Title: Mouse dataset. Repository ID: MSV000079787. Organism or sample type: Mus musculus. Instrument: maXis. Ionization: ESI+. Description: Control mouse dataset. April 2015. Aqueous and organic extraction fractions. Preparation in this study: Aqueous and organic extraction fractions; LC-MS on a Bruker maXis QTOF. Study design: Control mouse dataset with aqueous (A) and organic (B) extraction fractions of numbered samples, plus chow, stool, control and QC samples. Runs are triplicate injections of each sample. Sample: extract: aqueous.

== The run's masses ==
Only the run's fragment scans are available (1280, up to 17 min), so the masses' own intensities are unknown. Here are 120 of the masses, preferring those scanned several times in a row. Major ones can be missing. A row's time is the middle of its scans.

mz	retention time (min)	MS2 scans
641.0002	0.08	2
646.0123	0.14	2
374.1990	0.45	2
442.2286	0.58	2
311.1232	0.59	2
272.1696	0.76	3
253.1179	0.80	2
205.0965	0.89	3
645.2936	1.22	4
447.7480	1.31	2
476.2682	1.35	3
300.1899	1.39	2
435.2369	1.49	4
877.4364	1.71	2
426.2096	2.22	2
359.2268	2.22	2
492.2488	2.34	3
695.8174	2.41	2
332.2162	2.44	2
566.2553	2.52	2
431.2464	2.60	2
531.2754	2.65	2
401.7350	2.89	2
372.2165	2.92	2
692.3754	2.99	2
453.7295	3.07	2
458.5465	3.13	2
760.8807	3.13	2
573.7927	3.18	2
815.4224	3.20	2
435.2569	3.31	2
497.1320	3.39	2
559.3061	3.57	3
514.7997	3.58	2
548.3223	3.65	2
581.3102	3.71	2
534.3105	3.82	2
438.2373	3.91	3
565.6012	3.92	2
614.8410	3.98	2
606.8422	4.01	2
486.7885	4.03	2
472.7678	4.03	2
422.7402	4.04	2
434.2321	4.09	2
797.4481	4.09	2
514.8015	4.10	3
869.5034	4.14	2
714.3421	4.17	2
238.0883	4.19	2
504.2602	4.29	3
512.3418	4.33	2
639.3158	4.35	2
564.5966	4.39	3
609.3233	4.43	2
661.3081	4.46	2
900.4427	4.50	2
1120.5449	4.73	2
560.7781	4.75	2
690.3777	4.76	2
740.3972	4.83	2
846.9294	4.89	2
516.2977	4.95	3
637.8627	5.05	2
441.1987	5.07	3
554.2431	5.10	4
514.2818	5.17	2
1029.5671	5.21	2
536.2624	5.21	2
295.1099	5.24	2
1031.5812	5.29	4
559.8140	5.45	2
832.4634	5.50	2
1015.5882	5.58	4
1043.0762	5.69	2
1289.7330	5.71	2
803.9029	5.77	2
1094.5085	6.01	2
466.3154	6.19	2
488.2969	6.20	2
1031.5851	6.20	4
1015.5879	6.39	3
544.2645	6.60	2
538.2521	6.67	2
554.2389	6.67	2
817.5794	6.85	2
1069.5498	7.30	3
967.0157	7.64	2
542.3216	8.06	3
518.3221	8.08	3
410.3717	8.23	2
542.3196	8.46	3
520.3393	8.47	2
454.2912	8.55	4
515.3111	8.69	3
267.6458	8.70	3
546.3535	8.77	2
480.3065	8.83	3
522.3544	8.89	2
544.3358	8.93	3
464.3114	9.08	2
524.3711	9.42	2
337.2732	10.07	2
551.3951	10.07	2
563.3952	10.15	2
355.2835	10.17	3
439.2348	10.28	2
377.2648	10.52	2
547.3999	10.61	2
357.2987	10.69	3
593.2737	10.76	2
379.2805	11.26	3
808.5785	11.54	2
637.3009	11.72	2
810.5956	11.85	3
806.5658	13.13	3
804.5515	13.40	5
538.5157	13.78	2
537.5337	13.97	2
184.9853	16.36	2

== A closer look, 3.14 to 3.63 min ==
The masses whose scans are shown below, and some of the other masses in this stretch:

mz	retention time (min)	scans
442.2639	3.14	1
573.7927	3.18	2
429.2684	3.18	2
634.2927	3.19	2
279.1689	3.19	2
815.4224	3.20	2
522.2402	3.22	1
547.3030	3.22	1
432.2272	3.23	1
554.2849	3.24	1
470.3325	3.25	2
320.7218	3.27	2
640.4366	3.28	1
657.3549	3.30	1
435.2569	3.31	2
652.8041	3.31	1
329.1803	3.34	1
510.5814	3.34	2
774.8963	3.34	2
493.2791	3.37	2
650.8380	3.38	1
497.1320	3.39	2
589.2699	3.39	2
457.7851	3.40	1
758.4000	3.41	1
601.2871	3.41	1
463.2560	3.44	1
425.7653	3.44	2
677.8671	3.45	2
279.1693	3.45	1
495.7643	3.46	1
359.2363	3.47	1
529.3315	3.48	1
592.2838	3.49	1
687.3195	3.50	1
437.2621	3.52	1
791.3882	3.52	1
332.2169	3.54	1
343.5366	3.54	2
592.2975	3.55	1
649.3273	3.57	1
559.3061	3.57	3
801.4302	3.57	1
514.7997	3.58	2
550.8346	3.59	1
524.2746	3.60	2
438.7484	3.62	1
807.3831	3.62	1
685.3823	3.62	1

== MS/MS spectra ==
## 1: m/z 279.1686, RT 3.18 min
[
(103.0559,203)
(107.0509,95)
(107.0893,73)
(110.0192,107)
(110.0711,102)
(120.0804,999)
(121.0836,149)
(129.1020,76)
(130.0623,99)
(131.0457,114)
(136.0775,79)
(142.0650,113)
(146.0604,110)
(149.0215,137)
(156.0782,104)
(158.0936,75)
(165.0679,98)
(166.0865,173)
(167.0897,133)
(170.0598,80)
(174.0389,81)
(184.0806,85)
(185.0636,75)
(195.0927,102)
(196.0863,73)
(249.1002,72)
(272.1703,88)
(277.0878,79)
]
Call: The ion is C15H23N2O3+. A better scan would help confirm this.

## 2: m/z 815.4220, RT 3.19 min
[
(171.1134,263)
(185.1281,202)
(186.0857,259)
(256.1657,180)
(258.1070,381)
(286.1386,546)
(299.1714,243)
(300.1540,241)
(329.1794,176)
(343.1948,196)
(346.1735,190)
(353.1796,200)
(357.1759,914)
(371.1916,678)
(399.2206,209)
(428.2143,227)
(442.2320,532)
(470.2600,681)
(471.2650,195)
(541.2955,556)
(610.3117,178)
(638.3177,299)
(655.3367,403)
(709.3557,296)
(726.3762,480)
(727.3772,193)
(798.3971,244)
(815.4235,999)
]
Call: Best ion formula, uncertain: C34H59N10O13+.
Annotated peaks:
- m/z 185.1281 C9H17N2O2+
- m/z 186.0857 C7H12N3O3+
- m/z 258.1070 C10H16N3O5+
- m/z 286.1386 C12H20N3O5+
- m/z 299.1714 C14H19N8+
- m/z 300.1540 C13H22N3O5+
- m/z 428.2143 C19H26N9O3+
- m/z 655.3367 C28H47N8O10+
- m/z 709.3557 C27H51N9O13+•
- m/z 726.3762 C31H52N9O11+
- m/z 798.3971 C34H56N9O13+
- m/z 815.4235 precursor

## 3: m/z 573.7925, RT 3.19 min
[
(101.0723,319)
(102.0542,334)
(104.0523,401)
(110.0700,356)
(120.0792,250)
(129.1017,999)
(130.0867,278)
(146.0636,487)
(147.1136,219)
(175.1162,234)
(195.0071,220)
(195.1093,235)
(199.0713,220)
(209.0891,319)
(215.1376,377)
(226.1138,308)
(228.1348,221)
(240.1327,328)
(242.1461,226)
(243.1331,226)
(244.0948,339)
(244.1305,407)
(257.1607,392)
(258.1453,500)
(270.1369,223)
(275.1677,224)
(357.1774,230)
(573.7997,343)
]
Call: Fragments with one fitting formula: 102.0542 C4H8NO2+. Formula: undetermined. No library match.

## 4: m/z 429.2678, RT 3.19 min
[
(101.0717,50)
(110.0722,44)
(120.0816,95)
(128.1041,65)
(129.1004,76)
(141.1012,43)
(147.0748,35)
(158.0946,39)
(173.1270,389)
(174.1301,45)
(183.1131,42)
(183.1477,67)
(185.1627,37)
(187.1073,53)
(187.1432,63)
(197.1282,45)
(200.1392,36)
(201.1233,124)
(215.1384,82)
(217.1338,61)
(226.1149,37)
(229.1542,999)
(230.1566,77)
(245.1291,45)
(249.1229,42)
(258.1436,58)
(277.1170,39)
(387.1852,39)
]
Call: Ion C20H37N4O6+, likely [M+H]+ of C20H36N4O6; structure open.
Ranked candidates for C20H36N4O6 [M+H]+:
- CCC(C)C(NC(=O)C1CCCN1C(=O)C(NC(=O)C(N)C(C)O)C(C)C)C(=O)O (in silico) (0.07)
- CC(C)CC(NC(=O)C1CCCN1C(=O)C(NC(=O)C(N)C(C)O)C(C)C)C(=O)O (in silico) (0.06)
- something else (0.87)
Annotated peaks:
- m/z 141.1012 C7H13N2O+
- m/z 173.1270 C8H17N2O2+
- m/z 183.1477 C10H19N2O+
- m/z 187.1073 C8H15N2O3+
- m/z 187.1432 C9H19N2O2+
- m/z 197.1282 C10H17N2O2+
- m/z 201.1233 C9H17N2O3+
- m/z 215.1384 C10H19N2O3+
- m/z 229.1542 C11H21N2O3+
- m/z 258.1436 C11H20N3O4+

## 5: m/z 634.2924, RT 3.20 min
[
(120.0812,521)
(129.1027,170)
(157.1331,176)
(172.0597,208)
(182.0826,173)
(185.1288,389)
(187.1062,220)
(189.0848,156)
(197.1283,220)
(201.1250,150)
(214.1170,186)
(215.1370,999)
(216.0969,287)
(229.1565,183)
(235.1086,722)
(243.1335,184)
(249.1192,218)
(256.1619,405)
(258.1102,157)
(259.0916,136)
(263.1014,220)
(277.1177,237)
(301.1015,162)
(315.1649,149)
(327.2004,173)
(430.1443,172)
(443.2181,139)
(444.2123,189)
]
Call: Fragments with one fitting formula: 172.0597 C7H10NO4+, 157.1331 C8H17N2O+. Formula: undetermined. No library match.

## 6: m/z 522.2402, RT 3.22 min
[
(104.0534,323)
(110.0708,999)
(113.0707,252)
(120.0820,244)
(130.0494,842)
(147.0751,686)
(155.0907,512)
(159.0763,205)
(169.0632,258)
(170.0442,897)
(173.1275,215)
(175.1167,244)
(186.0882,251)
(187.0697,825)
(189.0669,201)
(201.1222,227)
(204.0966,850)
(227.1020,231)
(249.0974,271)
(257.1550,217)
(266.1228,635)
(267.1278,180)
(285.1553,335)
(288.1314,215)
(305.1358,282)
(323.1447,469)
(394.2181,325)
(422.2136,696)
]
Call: Fragments with one fitting formula: 173.1275 C8H17N2O2+, 170.0442 C7H8NO4+, 159.0763 C6H11N2O3+, 130.0494 C5H8NO3+, 113.0707 C5H9N2O+, 110.0708 C5H8N3+. Formula: undetermined. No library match.

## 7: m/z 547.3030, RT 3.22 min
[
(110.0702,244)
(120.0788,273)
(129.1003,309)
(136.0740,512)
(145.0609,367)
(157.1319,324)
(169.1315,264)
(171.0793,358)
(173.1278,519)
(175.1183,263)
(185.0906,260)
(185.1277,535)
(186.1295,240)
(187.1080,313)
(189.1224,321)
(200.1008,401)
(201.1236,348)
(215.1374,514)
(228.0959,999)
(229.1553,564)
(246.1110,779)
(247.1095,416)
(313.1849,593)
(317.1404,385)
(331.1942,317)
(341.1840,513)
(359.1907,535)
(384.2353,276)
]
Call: Fragments with one fitting formula: 173.1278 C8H17N2O2+, 110.0702 C5H8N3+. Formula: undetermined. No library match.

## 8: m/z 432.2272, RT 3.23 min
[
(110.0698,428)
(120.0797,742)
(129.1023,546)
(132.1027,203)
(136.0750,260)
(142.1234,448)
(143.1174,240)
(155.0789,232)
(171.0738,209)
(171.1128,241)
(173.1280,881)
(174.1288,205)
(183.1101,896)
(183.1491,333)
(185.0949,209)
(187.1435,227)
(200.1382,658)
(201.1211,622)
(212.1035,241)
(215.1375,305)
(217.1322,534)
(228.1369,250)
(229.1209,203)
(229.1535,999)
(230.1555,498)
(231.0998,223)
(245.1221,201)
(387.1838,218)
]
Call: Fragments with one fitting formula: 173.1280 C8H17N2O2+, 143.1174 C7H15N2O+, 136.0750 C8H10NO+. Formula: undetermined. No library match.

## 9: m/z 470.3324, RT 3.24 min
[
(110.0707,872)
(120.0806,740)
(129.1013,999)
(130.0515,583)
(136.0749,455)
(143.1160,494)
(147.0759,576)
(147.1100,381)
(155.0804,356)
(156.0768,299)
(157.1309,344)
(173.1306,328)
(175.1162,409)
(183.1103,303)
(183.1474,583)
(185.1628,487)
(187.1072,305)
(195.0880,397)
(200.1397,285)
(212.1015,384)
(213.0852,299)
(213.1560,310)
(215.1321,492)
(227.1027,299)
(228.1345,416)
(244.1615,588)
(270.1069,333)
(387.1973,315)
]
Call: Fragments with one fitting formula: 147.0759 C5H11N2O3+, 136.0749 C8H10NO+, 110.0707 C5H8N3+. Formula: undetermined. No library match.

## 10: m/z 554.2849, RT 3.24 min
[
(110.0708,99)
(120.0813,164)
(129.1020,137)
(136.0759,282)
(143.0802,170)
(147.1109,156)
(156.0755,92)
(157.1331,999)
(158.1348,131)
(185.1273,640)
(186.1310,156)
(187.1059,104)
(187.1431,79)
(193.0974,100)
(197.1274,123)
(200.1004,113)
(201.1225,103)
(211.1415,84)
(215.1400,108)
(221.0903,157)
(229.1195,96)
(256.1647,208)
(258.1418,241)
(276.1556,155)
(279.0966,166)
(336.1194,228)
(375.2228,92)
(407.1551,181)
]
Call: Fragments with one fitting formula: 157.1331 C8H17N2O+, 156.0755 C6H10N3O2+, 110.0708 C5H8N3+. Formula: undetermined. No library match.

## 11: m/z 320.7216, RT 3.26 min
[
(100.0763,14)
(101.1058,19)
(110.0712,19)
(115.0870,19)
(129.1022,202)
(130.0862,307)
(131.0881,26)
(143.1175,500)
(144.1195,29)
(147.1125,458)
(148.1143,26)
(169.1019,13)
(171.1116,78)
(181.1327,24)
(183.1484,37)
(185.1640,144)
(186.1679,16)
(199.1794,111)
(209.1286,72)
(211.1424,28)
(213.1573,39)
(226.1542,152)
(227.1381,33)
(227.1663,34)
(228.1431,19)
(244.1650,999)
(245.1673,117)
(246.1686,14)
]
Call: Formula: undetermined. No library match.

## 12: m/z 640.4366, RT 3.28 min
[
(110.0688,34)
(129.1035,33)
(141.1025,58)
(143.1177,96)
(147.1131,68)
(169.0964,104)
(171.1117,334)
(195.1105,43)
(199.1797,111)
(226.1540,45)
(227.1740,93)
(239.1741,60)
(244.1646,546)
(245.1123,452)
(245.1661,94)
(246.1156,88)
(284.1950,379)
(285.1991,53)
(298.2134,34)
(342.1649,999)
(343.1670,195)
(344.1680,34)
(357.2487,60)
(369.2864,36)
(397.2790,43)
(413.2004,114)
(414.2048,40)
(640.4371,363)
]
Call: Best ion formula, uncertain: C31H58N7O7+.
Annotated peaks:
- m/z 141.1025 C7H13N2O+
- m/z 143.1177 C7H15N2O+
- m/z 147.1131 C6H15N2O2+
- m/z 169.0964 C8H13N2O2+
- m/z 171.1117 C8H15N2O2+
- m/z 199.1797 C11H23N2O+
- m/z 226.1540 C11H20N3O2+
- m/z 227.1740 C12H23N2O2+
- m/z 239.1741 C13H23N2O2+
- m/z 244.1646 C11H22N3O3+
- m/z 245.1123 C10H17N2O5+
- m/z 284.1950 C14H26N3O3+
- m/z 357.2487 C17H33N4O4+
- m/z 397.2790 C20H37N4O4+
- m/z 413.2004 C18H29N4O7+
- m/z 640.4371 precursor

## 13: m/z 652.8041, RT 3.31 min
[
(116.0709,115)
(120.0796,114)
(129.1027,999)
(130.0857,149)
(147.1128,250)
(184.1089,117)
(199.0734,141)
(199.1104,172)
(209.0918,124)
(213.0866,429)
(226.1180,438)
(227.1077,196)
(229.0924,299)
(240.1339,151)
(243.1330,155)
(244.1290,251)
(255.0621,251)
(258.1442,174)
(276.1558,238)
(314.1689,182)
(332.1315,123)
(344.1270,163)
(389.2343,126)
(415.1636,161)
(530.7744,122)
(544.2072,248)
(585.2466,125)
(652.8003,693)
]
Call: Fragments with one fitting formula: 130.0857 C6H12NO2+. Formula: undetermined. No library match.

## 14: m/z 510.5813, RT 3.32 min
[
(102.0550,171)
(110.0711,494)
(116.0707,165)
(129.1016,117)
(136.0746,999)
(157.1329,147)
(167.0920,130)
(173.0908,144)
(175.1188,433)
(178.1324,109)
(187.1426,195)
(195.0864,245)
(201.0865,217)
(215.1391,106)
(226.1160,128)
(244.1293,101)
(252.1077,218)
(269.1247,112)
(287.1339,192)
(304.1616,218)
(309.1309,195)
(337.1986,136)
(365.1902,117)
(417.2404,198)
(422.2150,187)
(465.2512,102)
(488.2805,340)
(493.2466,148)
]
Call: Fragments with one fitting formula: 173.0908 C7H13N2O3+, 167.0920 C7H11N4O+, 157.1329 C8H17N2O+, 116.0707 C5H10NO2+, 110.0711 C5H8N3+, 102.0550 C4H8NO2+. Formula: undetermined. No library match.

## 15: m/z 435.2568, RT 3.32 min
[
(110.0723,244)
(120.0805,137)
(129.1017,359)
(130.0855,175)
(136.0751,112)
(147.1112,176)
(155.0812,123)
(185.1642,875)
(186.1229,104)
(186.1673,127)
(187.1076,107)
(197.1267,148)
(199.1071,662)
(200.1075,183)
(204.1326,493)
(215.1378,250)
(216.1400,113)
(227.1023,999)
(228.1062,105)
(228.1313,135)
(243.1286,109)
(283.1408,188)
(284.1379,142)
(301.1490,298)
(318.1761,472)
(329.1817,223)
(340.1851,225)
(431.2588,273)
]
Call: Fragments with one fitting formula: 155.0812 C7H11N2O2+, 136.0751 C8H10NO+, 130.0855 C6H12NO2+. Formula: undetermined. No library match.

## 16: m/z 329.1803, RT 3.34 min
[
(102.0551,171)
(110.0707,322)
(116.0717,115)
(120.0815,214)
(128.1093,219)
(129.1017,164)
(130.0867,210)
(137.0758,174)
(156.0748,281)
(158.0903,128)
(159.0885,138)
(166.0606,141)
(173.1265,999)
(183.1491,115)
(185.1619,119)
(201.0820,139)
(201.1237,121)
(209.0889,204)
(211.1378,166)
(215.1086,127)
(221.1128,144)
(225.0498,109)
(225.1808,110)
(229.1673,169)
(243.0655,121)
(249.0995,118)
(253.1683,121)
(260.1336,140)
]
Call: Best ion formula, uncertain: C14H25N4O5+. This spectrum alone may not be enough to confirm it.

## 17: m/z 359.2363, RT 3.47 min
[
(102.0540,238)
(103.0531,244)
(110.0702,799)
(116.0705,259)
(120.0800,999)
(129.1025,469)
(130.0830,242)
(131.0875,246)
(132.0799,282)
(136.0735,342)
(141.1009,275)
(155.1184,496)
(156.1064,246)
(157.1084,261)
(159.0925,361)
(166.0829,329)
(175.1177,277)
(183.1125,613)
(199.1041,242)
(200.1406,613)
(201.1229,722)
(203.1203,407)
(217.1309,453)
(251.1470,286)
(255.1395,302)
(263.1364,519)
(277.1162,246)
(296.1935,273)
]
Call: Fragments with one fitting formula: 132.0799 C9H10N+, 116.0705 C5H10NO2+, 110.0702 C5H8N3+, 102.0540 C4H8NO2+. Formula: undetermined. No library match.

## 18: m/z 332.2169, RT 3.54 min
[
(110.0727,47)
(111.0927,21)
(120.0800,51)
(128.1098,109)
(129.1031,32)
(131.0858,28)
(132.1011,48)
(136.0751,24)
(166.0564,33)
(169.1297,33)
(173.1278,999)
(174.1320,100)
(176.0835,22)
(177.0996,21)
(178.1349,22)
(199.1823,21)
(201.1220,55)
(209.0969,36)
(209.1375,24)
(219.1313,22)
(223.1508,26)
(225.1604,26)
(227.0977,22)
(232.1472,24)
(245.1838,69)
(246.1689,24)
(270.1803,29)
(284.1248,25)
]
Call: Ion C15H30N3O5+, likely [M+H]+ of C15H29N3O5; structure open. Likely class: Carboxylic acids and derivatives.
Annotated peaks:
- m/z 132.1011 C6H14NO2+
- m/z 173.1278 C8H17N2O2+
- m/z 201.1220 C9H17N2O3+

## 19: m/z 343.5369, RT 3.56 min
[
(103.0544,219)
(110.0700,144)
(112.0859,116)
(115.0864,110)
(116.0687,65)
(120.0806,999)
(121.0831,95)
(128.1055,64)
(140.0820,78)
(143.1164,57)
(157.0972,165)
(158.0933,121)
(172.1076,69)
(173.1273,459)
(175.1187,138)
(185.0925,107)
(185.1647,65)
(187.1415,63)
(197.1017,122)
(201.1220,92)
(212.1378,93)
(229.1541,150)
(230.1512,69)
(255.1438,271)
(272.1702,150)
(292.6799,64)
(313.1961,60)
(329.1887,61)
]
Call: Fragments with one fitting formula: 115.0864 C5H11N2O+, 112.0859 C5H10N3+. Formula: undetermined. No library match.

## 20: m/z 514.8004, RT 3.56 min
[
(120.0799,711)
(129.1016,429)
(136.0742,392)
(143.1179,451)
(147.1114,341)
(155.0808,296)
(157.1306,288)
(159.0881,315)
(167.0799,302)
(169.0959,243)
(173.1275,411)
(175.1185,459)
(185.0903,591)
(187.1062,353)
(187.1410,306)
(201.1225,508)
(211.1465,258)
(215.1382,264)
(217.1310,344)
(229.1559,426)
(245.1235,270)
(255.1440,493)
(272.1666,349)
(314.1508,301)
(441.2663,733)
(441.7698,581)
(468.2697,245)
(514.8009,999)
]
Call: Fragments with one fitting formula: 173.1275 C8H17N2O2+, 155.0808 C7H11N2O2+. Formula: undetermined. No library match.

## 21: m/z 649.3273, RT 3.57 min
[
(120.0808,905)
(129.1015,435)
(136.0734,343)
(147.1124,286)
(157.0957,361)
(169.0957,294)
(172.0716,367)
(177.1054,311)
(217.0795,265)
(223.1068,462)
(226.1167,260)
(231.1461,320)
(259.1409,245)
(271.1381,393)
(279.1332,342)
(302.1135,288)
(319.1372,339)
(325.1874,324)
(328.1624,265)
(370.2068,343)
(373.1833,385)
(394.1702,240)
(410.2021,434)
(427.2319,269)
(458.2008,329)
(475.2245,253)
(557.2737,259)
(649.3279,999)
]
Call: Fragments with one fitting formula: 147.1124 C6H15N2O2+. Formula: undetermined. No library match.

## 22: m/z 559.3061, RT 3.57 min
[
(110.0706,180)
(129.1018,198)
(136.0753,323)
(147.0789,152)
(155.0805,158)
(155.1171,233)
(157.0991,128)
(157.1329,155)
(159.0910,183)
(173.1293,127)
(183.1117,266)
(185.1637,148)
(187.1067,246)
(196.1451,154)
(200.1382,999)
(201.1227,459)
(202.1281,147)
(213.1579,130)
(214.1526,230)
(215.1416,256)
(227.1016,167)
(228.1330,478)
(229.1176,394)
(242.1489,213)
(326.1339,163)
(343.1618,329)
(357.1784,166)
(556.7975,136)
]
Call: Best ion formula, uncertain: C24H43N6O9+. A better scan would help confirm this.
Annotated peaks:
- m/z 110.0706 C5H8N3+
- m/z 136.0753 C8H10NO+
- m/z 147.0789 C10H11O+
- m/z 155.0805 C7H11N2O2+
- m/z 155.1171 C8H15N2O+
- m/z 157.1329 C8H17N2O+
- m/z 159.0910 C10H11N2+
- m/z 183.1117 C9H15N2O2+
- m/z 185.1637 C10H21N2O+
- m/z 187.1067 C8H15N2O3+
- m/z 200.1382 C9H18N3O2+
- m/z 201.1227 C9H17N2O3+
- m/z 213.1579 C11H21N2O2+
- m/z 215.1416 C15H19O+
- m/z 227.1016 C10H15N2O4+
- m/z 228.1330 C10H18N3O3+
- m/z 229.1176 C10H17N2O4+
- m/z 242.1489 C11H20N3O3+
- m/z 326.1339 C14H20N3O6+
- m/z 343.1618 C16H25NO7+•

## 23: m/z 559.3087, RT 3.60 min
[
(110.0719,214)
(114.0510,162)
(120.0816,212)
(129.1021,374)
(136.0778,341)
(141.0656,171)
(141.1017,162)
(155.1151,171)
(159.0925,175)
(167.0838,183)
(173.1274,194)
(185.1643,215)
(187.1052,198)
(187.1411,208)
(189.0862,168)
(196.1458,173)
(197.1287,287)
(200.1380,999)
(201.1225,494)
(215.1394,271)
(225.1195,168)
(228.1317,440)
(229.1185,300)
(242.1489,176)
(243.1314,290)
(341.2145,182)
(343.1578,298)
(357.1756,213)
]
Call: Best ion formula, uncertain: C24H43N6O9+. A better scan would help confirm this.
Annotated peaks:
- m/z 141.0656 C6H9N2O2+
- m/z 141.1017 C7H13N2O+
- m/z 167.0838 C13H11+
- m/z 173.1274 C8H17N2O2+
- m/z 185.1643 C10H21N2O+
- m/z 189.0862 C7H13N2O4+
- m/z 200.1380 C9H18N3O2+
- m/z 201.1225 C9H17N2O3+
- m/z 228.1317 C8H16N6O2+•
- m/z 229.1185 C11H13N6+
- m/z 242.1489 C11H20N3O3+
- m/z 243.1314 C9H17N5O3+•
- m/z 341.2145 C15H33O8+
- m/z 357.1756 C15H25N4O6+

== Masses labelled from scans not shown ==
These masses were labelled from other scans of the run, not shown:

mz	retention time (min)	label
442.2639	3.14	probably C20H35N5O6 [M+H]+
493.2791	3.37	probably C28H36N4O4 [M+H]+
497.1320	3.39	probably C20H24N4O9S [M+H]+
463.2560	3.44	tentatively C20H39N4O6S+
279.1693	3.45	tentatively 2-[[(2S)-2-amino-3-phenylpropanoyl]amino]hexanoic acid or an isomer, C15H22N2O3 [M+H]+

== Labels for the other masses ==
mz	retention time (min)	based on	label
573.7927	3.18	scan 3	unknown
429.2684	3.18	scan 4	probably C20H36N4O6 [M+H]+
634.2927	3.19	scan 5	unknown
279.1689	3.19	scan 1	probably C15H23N2O3+
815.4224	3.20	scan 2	tentatively C34H59N10O13+
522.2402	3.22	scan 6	unknown
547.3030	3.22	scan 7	unknown
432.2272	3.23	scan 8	unknown
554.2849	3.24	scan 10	unknown
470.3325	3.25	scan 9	unknown
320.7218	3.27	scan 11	unknown
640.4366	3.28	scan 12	tentatively C31H58N7O7+
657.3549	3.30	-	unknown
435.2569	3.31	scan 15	unknown
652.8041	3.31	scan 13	unknown
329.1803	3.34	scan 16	tentatively C14H25N4O5+
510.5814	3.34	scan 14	unknown
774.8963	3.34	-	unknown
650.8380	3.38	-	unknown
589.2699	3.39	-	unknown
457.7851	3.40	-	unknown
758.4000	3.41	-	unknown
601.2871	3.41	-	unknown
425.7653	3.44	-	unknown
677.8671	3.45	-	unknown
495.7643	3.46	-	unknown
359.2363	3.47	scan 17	unknown
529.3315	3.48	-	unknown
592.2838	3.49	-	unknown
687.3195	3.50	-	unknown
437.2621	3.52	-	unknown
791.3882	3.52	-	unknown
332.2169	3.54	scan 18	probably C15H29N3O5 [M+H]+
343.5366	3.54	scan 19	unknown
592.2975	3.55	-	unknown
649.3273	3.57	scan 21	unknown
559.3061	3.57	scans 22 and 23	tentatively C24H43N6O9+
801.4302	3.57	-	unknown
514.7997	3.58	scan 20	unknown
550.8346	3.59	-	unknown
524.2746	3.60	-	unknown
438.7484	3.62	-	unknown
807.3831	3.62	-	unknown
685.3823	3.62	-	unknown